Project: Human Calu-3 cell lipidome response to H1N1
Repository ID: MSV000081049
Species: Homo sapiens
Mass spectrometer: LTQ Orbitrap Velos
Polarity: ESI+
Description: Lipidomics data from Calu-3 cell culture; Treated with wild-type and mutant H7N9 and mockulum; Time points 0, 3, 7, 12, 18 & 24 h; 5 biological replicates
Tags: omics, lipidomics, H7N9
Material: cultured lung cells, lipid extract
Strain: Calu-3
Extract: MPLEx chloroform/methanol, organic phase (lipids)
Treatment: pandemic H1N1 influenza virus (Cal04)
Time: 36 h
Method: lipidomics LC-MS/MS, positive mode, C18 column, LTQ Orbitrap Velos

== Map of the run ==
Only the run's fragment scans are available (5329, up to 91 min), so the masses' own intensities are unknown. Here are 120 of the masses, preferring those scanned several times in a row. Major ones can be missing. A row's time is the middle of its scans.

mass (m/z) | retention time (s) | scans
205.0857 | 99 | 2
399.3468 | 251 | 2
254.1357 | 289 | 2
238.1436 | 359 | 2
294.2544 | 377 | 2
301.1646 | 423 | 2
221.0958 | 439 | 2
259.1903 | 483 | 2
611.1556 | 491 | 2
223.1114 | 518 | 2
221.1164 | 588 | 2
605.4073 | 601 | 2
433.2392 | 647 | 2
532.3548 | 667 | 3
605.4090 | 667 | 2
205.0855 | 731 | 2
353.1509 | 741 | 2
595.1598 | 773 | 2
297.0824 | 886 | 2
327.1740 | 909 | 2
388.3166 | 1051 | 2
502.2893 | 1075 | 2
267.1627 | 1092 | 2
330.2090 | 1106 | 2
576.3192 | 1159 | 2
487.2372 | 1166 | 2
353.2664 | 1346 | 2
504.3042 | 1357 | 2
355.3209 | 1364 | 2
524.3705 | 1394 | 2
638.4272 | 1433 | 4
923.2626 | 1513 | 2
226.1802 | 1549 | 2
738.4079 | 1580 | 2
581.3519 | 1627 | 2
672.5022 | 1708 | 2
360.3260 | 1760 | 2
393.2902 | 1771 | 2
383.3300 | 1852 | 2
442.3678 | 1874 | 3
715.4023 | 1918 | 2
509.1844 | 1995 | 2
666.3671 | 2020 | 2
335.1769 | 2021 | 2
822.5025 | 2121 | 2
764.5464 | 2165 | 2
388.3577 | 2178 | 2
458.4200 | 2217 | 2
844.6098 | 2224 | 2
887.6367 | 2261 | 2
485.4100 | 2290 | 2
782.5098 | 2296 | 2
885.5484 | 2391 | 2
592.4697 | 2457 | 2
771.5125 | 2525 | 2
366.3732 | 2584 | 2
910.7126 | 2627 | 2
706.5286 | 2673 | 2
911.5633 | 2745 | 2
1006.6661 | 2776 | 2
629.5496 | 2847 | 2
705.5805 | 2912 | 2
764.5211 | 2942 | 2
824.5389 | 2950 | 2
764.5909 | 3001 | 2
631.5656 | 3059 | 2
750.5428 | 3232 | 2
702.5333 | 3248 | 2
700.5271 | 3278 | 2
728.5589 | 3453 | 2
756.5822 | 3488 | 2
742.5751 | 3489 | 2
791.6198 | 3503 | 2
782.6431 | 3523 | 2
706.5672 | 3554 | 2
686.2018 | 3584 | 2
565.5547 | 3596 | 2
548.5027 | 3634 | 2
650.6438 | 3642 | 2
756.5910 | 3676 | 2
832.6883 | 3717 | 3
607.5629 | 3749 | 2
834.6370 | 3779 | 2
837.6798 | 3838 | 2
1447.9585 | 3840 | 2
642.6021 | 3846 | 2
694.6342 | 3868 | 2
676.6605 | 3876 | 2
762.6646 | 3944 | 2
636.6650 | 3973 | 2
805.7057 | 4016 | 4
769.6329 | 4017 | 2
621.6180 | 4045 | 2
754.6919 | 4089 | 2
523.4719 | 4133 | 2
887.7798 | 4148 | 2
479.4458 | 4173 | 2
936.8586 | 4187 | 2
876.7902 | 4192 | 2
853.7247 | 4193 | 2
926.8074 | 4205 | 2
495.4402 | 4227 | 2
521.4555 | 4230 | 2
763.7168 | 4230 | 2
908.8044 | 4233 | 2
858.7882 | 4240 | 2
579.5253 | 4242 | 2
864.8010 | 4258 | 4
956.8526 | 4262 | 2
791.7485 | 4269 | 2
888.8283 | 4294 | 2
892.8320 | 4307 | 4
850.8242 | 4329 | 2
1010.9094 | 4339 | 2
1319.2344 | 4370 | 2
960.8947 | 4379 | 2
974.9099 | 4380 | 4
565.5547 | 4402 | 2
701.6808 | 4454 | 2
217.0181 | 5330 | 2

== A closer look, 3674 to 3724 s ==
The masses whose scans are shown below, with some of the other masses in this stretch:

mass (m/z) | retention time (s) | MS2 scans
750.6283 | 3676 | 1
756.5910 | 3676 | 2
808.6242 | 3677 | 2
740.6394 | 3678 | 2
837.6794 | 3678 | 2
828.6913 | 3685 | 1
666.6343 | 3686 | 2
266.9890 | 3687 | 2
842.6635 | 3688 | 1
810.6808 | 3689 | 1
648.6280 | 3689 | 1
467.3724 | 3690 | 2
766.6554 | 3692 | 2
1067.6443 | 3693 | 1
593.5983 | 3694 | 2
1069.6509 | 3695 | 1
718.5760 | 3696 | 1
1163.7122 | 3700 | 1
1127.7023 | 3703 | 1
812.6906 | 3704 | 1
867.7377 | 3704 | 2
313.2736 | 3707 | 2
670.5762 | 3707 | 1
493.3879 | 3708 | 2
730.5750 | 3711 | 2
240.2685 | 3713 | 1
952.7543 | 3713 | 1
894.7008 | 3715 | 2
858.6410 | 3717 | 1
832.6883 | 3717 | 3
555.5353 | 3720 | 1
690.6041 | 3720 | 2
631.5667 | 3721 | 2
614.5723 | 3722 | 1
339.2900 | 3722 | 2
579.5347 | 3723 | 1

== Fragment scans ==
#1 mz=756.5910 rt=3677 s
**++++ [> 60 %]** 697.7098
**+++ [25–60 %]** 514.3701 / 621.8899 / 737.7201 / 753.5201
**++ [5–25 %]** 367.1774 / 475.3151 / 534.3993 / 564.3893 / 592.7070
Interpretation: The ion is C43H83NO7P+. This scan alone may not settle the call.

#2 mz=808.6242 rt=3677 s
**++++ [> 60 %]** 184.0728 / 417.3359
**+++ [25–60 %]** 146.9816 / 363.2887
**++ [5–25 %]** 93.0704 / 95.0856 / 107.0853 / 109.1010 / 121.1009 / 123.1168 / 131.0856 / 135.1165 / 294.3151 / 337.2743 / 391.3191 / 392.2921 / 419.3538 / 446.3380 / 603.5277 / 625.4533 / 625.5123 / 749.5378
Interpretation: Best ion formula, uncertain: C47H87NO7P+. Estimated probability 0.77.
Peak assignments: 446.3380: C24H49NO4P+; 417.3359: C27H45O3+; 392.2921: C20H43NO4P+; 391.3191: C25H43O3+; 363.2887: C23H39O3+; 337.2743: C21H37O3+; 294.3151: C20H40N+; 184.0728: C5H15NO4P+; 135.1165: C10H15+; 131.0856: C10H11+; 123.1168: C9H15+; 121.1009: C9H13+; 109.1010: C8H13+; 107.0853: C8H11+; 95.0856: C7H11+; 93.0704: C7H9+

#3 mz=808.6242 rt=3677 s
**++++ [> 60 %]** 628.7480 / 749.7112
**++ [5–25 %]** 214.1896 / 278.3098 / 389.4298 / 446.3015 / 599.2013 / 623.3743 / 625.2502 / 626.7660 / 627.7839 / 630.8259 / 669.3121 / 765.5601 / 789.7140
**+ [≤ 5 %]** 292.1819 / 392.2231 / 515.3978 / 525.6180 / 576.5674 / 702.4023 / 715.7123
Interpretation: The ion is C47H87NO7P+. This scan alone may not settle the call. Much of the strong signal is not assigned to this ion.

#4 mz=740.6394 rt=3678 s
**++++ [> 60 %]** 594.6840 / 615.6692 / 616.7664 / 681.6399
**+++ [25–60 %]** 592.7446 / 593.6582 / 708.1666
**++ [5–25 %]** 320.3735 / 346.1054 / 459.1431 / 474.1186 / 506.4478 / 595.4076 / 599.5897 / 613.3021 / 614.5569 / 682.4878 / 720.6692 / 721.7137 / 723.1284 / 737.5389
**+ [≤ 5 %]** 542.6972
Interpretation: The ion is C44H86NO7+. This scan alone may not settle the call.

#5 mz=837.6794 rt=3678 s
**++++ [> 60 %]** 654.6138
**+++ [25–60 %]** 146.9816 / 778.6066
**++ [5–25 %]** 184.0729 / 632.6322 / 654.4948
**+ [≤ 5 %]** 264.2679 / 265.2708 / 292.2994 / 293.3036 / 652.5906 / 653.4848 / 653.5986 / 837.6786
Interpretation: Probably SM 42:1;O2, C47H95N2O6P, as [M+Na]+. Estimated probability 0.81.
Peak assignments: 837.6786: C47H95N2NaO6P+ (precursor); 778.6066: C44H86NNaO6P+ loss of C3H9N; 654.6138: C42H81NNaO2+; 146.9816: C2H5NaO4P+

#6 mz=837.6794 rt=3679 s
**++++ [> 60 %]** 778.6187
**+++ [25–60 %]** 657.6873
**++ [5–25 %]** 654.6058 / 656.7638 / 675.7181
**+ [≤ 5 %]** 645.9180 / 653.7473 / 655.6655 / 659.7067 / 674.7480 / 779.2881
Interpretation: Tentatively the lipid SM 42:1;O2 (C47H95N2O6P, [M+Na]+). Estimated probability 0.61.

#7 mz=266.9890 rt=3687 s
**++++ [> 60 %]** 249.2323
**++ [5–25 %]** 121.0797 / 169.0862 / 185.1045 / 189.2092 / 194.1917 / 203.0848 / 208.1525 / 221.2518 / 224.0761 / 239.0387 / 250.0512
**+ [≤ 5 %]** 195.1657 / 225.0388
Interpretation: Reads as inorganic or metal-containing ion. This scan alone may not settle the call. Estimated probability 0.78.

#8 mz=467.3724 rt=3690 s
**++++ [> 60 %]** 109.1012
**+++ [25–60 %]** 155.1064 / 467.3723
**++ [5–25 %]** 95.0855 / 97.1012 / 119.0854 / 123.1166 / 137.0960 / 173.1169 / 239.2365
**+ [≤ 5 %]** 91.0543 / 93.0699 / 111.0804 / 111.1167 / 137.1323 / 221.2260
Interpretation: Best ion formula, uncertain: C28H51O5+. Estimated probability 0.73.
Peak assignments: 467.3723: C28H51O5+ (precursor); 239.2365: C16H31O+; 173.1169: C9H17O3+; 155.1064: C9H15O2+; 137.0960: C9H13O+; 123.1166: C9H15+; 119.0854: C9H11+; 109.1012: C8H13+; 97.1012: C7H13+; 95.0855: C7H11+

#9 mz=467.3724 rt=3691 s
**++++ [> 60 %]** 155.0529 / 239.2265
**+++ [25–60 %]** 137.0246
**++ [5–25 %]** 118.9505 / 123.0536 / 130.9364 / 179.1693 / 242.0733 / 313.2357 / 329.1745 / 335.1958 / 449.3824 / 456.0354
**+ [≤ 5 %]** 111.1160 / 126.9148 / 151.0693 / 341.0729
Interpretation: Best ion formula, uncertain: C28H51O5+. This scan alone may not settle the call.

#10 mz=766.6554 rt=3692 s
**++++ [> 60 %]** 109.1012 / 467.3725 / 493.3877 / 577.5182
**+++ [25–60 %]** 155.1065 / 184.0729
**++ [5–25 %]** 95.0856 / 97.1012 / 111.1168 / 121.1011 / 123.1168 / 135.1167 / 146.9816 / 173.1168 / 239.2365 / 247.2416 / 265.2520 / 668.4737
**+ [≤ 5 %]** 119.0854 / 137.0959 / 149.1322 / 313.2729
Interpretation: Formula C46H84O7 ([M+NH4]+), rings plus double bonds: 5. No structure assigned.
Peak assignments: 577.5182: C37H69O4+; 493.3877: C30H53O5+; 467.3725: C28H51O5+; 265.2520: C18H33O+; 247.2416: C18H31+; 239.2365: C16H31O+; 173.1168: C9H17O3+; 155.1065: C9H15O2+; 137.0959: C9H13O+; 135.1167: C10H15+; 123.1168: C9H15+; 121.1011: C9H13+; 119.0854: C9H11+; 111.1168: C8H15+; 109.1012: C8H13+; 97.1012: C7H13+; 95.0856: C7H11+

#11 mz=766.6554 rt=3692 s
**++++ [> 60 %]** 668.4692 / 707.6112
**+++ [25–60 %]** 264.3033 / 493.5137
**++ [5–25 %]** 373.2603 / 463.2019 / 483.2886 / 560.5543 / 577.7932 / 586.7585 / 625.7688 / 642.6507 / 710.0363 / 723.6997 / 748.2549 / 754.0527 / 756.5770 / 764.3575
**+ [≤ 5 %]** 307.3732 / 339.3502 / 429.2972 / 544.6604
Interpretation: The ion is C46H88NO7+. This scan alone may not settle the call.

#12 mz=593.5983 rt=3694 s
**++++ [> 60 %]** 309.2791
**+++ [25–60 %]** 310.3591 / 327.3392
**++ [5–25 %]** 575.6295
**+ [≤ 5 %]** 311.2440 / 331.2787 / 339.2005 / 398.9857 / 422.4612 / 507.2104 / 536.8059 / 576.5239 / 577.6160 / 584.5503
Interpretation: Best ion formula, uncertain: C38H77N2O2+. This scan alone may not settle the call. Estimated probability 0.73.
Peak assignments: 309.2791: C20H37O2+
Possible structures for C38H76N2O2 [M+H]+ (probability): CCCCCCCCCCCCCCCCCC(=O)NCCNC(=O)CCCCCCCCCCCCCCCCC 31%; other 69%

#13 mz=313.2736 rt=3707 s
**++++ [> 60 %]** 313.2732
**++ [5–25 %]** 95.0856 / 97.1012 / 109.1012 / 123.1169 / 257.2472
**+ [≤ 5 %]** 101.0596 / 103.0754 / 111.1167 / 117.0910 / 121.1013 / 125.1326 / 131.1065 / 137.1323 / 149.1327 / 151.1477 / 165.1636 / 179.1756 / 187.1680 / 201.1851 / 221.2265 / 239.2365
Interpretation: Probably MG 16:0, C19H38O4, as [M+H-H2O]+. Estimated probability 0.74.
Peak assignments: 313.2732: C19H37O3+ (precursor); 257.2472: C16H33O2+ loss of C3H4O; 239.2365: C16H31O+ loss of C3H6O2; 221.2265: C16H29+ loss of C3H8O3; 165.1636: C12H21+; 151.1477: C11H19+; 137.1323: C10H17+; 125.1326: C9H17+; 123.1169: C9H15+; 121.1013: C9H13+; 117.0910: C6H13O2+; 111.1167: C8H15+; 109.1012: C8H13+; 103.0754: C5H11O2+; 97.1012: C7H13+; 95.0856: C7H11+

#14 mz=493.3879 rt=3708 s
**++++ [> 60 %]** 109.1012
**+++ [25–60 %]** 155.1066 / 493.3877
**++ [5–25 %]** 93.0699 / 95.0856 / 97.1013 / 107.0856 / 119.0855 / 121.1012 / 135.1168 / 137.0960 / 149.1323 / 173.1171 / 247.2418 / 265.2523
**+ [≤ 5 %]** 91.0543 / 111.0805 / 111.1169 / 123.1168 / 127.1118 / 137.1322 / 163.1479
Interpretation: Best ion formula, uncertain: C30H53O5+. Estimated probability 0.73.
Peak assignments: 493.3877: C30H53O5+ (precursor); 265.2523: C18H33O+; 247.2418: C18H31+; 173.1171: C9H17O3+; 155.1066: C9H15O2+; 149.1323: C11H17+; 137.0960: C9H13O+; 135.1168: C10H15+; 123.1168: C9H15+; 121.1012: C9H13+; 119.0855: C9H11+; 111.1169: C8H15+; 111.0805: C7H11O+; 109.1012: C8H13+; 107.0856: C8H11+; 97.1013: C7H13+; 95.0856: C7H11+; 93.0699: C7H9+

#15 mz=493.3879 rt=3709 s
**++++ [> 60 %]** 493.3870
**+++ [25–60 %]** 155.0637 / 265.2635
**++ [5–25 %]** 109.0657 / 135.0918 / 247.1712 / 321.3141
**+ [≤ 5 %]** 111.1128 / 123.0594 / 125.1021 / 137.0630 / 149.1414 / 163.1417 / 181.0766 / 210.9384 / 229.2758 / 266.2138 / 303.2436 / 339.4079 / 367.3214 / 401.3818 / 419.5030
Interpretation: Best ion formula, uncertain: C30H53O5+. This scan alone may not settle the call.

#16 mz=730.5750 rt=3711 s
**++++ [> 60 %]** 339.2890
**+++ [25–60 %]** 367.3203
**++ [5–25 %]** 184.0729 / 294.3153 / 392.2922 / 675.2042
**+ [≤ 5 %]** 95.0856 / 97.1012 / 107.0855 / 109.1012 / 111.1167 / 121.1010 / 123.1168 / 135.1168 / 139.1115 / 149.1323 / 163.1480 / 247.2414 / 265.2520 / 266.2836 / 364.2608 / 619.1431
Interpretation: The ion is C41H81NO7P+. Estimated probability 0.99. Likely class: Glycerophospholipids.
Peak assignments: 392.2922: C20H43NO4P+; 367.3203: C23H43O3+; 339.2890: C21H39O3+; 294.3153: C20H40N+; 184.0729: C5H15NO4P+

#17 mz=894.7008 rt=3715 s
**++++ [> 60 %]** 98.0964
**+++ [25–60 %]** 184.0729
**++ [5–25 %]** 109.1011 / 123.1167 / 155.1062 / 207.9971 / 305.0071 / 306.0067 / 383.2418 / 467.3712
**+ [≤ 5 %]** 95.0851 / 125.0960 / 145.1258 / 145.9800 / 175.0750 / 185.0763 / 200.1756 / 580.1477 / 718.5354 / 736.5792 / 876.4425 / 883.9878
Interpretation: By mass alone: 123.1167 C9H15+, 109.1011 C8H13+, 98.0964 C6H12N+. No confident formula. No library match.

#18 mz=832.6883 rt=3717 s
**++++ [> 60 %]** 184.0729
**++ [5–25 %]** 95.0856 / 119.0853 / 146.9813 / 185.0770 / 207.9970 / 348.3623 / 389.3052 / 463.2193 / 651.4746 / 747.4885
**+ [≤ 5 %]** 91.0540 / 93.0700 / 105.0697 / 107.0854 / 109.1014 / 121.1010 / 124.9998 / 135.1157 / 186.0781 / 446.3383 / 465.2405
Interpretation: By mass alone: 119.0853 C9H11+, 95.0856 C7H11+. No confident formula. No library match.

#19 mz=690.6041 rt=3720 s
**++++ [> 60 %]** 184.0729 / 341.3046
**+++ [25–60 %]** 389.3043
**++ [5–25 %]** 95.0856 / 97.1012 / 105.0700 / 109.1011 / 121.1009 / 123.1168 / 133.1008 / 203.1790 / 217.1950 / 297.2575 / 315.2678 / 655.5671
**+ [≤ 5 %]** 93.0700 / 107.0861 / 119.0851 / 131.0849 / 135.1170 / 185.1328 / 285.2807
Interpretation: The fragments point to diacylglycerol: DG 18:0_22:4, C43H76O5, [M+NH4]+.
Peak assignments: 655.5671: C43H75O4+ loss of H2O + NH3; 389.3043: C25H41O3+; 341.3046: C21H41O3+; 315.2678: C22H35O+; 297.2575: C22H33+; 217.1950: C16H25+; 203.1790: C15H23+; 135.1170: C10H15+; 133.1008: C10H13+; 131.0849: C10H11+; 123.1168: C9H15+; 121.1009: C9H13+; 109.1011: C8H13+; 107.0861: C8H11+; 105.0700: C8H9+; 97.1012: C7H13+; 95.0856: C7H11+; 93.0700: C7H9+

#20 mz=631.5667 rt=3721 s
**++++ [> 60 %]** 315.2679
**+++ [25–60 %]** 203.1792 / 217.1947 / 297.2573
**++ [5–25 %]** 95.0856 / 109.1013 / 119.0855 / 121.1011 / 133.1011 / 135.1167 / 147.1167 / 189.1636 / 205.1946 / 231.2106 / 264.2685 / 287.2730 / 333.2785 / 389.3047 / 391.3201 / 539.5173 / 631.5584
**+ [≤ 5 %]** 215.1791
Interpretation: The ion is C41H75O4+. Estimated probability 0.93. Likely class: Glycerolipids.
Peak assignments: 631.5584: C41H75O4+ (precursor); 539.5173: C38H67O+ loss of C3H8O3; 391.3201: C25H43O3+; 389.3047: C25H41O3+; 333.2785: C22H37O2+; 315.2679: C22H35O+; 297.2573: C22H33+; 287.2730: C21H35+; 231.2106: C17H27+; 217.1947: C16H25+; 215.1791: C16H23+; 205.1946: C15H25+; 203.1792: C15H23+; 189.1636: C14H21+; 147.1167: C11H15+; 135.1167: C10H15+; 133.1011: C10H13+; 121.1011: C9H13+; 119.0855: C9H11+; 109.1013: C8H13+; 95.0856: C7H11+

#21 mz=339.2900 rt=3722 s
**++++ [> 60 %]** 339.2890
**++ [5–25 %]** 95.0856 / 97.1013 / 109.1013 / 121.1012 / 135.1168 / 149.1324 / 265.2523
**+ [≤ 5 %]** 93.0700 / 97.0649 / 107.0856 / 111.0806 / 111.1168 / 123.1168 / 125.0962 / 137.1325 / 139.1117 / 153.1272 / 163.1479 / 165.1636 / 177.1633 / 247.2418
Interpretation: MG 18:1, C21H40O4, [M+H-H2O]+ (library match). Class: monoacylglycerol.
Peak assignments: 339.2890: C21H39O3+ (precursor); 265.2523: C18H33O+ loss of C3H6O2; 247.2418: C18H31+ loss of C3H8O3; 177.1633: C13H21+; 165.1636: C12H21+; 163.1479: C12H19+; 153.1272: C10H17O+; 149.1324: C11H17+; 139.1117: C9H15O+; 137.1325: C10H17+; 135.1168: C10H15+; 125.0962: C8H13O+; 123.1168: C9H15+; 121.1012: C9H13+; 111.1168: C8H15+; 111.0806: C7H11O+; 109.1013: C8H13+; 107.0856: C8H11+; 97.1013: C7H13+; 97.0649: C6H9O+; 95.0856: C7H11+; 93.0700: C7H9+

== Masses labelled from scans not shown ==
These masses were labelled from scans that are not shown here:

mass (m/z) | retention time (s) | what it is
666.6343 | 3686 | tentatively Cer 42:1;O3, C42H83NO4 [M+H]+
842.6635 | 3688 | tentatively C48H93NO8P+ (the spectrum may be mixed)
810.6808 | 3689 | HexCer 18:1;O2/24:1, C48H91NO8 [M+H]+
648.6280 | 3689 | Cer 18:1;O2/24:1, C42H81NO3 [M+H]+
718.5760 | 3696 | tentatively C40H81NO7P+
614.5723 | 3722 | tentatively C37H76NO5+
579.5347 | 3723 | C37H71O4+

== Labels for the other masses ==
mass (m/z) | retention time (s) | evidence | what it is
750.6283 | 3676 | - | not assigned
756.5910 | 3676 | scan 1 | probably C43H83NO7P+
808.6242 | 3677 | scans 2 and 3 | tentatively C47H87NO7P+
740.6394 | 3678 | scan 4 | probably C44H86NO7+
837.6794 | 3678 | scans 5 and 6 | likely SM 42:1;O2, C47H95N2O6P [M+Na]+
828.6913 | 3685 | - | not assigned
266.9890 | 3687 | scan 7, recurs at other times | probably an inorganic or metal-containing ion (perhaps background, or a peak's tail)
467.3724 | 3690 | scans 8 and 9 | tentatively C28H51O5+
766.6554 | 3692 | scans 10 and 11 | probably C46H84O7 [M+NH4]+
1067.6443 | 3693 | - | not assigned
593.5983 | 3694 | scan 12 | tentatively C38H77N2O2+
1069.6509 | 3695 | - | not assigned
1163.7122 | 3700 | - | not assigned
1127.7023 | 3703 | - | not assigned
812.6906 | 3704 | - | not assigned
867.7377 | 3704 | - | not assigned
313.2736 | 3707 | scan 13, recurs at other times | likely MG 16:0, C19H38O4 [M+H-H2O]+ (perhaps background, or a peak's tail)
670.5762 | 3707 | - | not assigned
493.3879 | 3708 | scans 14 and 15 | tentatively C30H53O5+
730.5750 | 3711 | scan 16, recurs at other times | C41H81NO7P+ (perhaps background, or a peak's tail)
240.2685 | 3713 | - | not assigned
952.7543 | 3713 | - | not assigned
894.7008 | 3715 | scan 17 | not assigned
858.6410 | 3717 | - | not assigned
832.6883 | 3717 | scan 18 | not assigned
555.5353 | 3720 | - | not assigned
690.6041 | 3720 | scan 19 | DG 18:0_22:4, C43H76O5 [M+NH4]+
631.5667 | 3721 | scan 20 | C41H75O4+
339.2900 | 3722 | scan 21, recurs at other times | putatively MG 18:1, C21H40O4 [M+H-H2O]+ (perhaps background, or a peak's tail)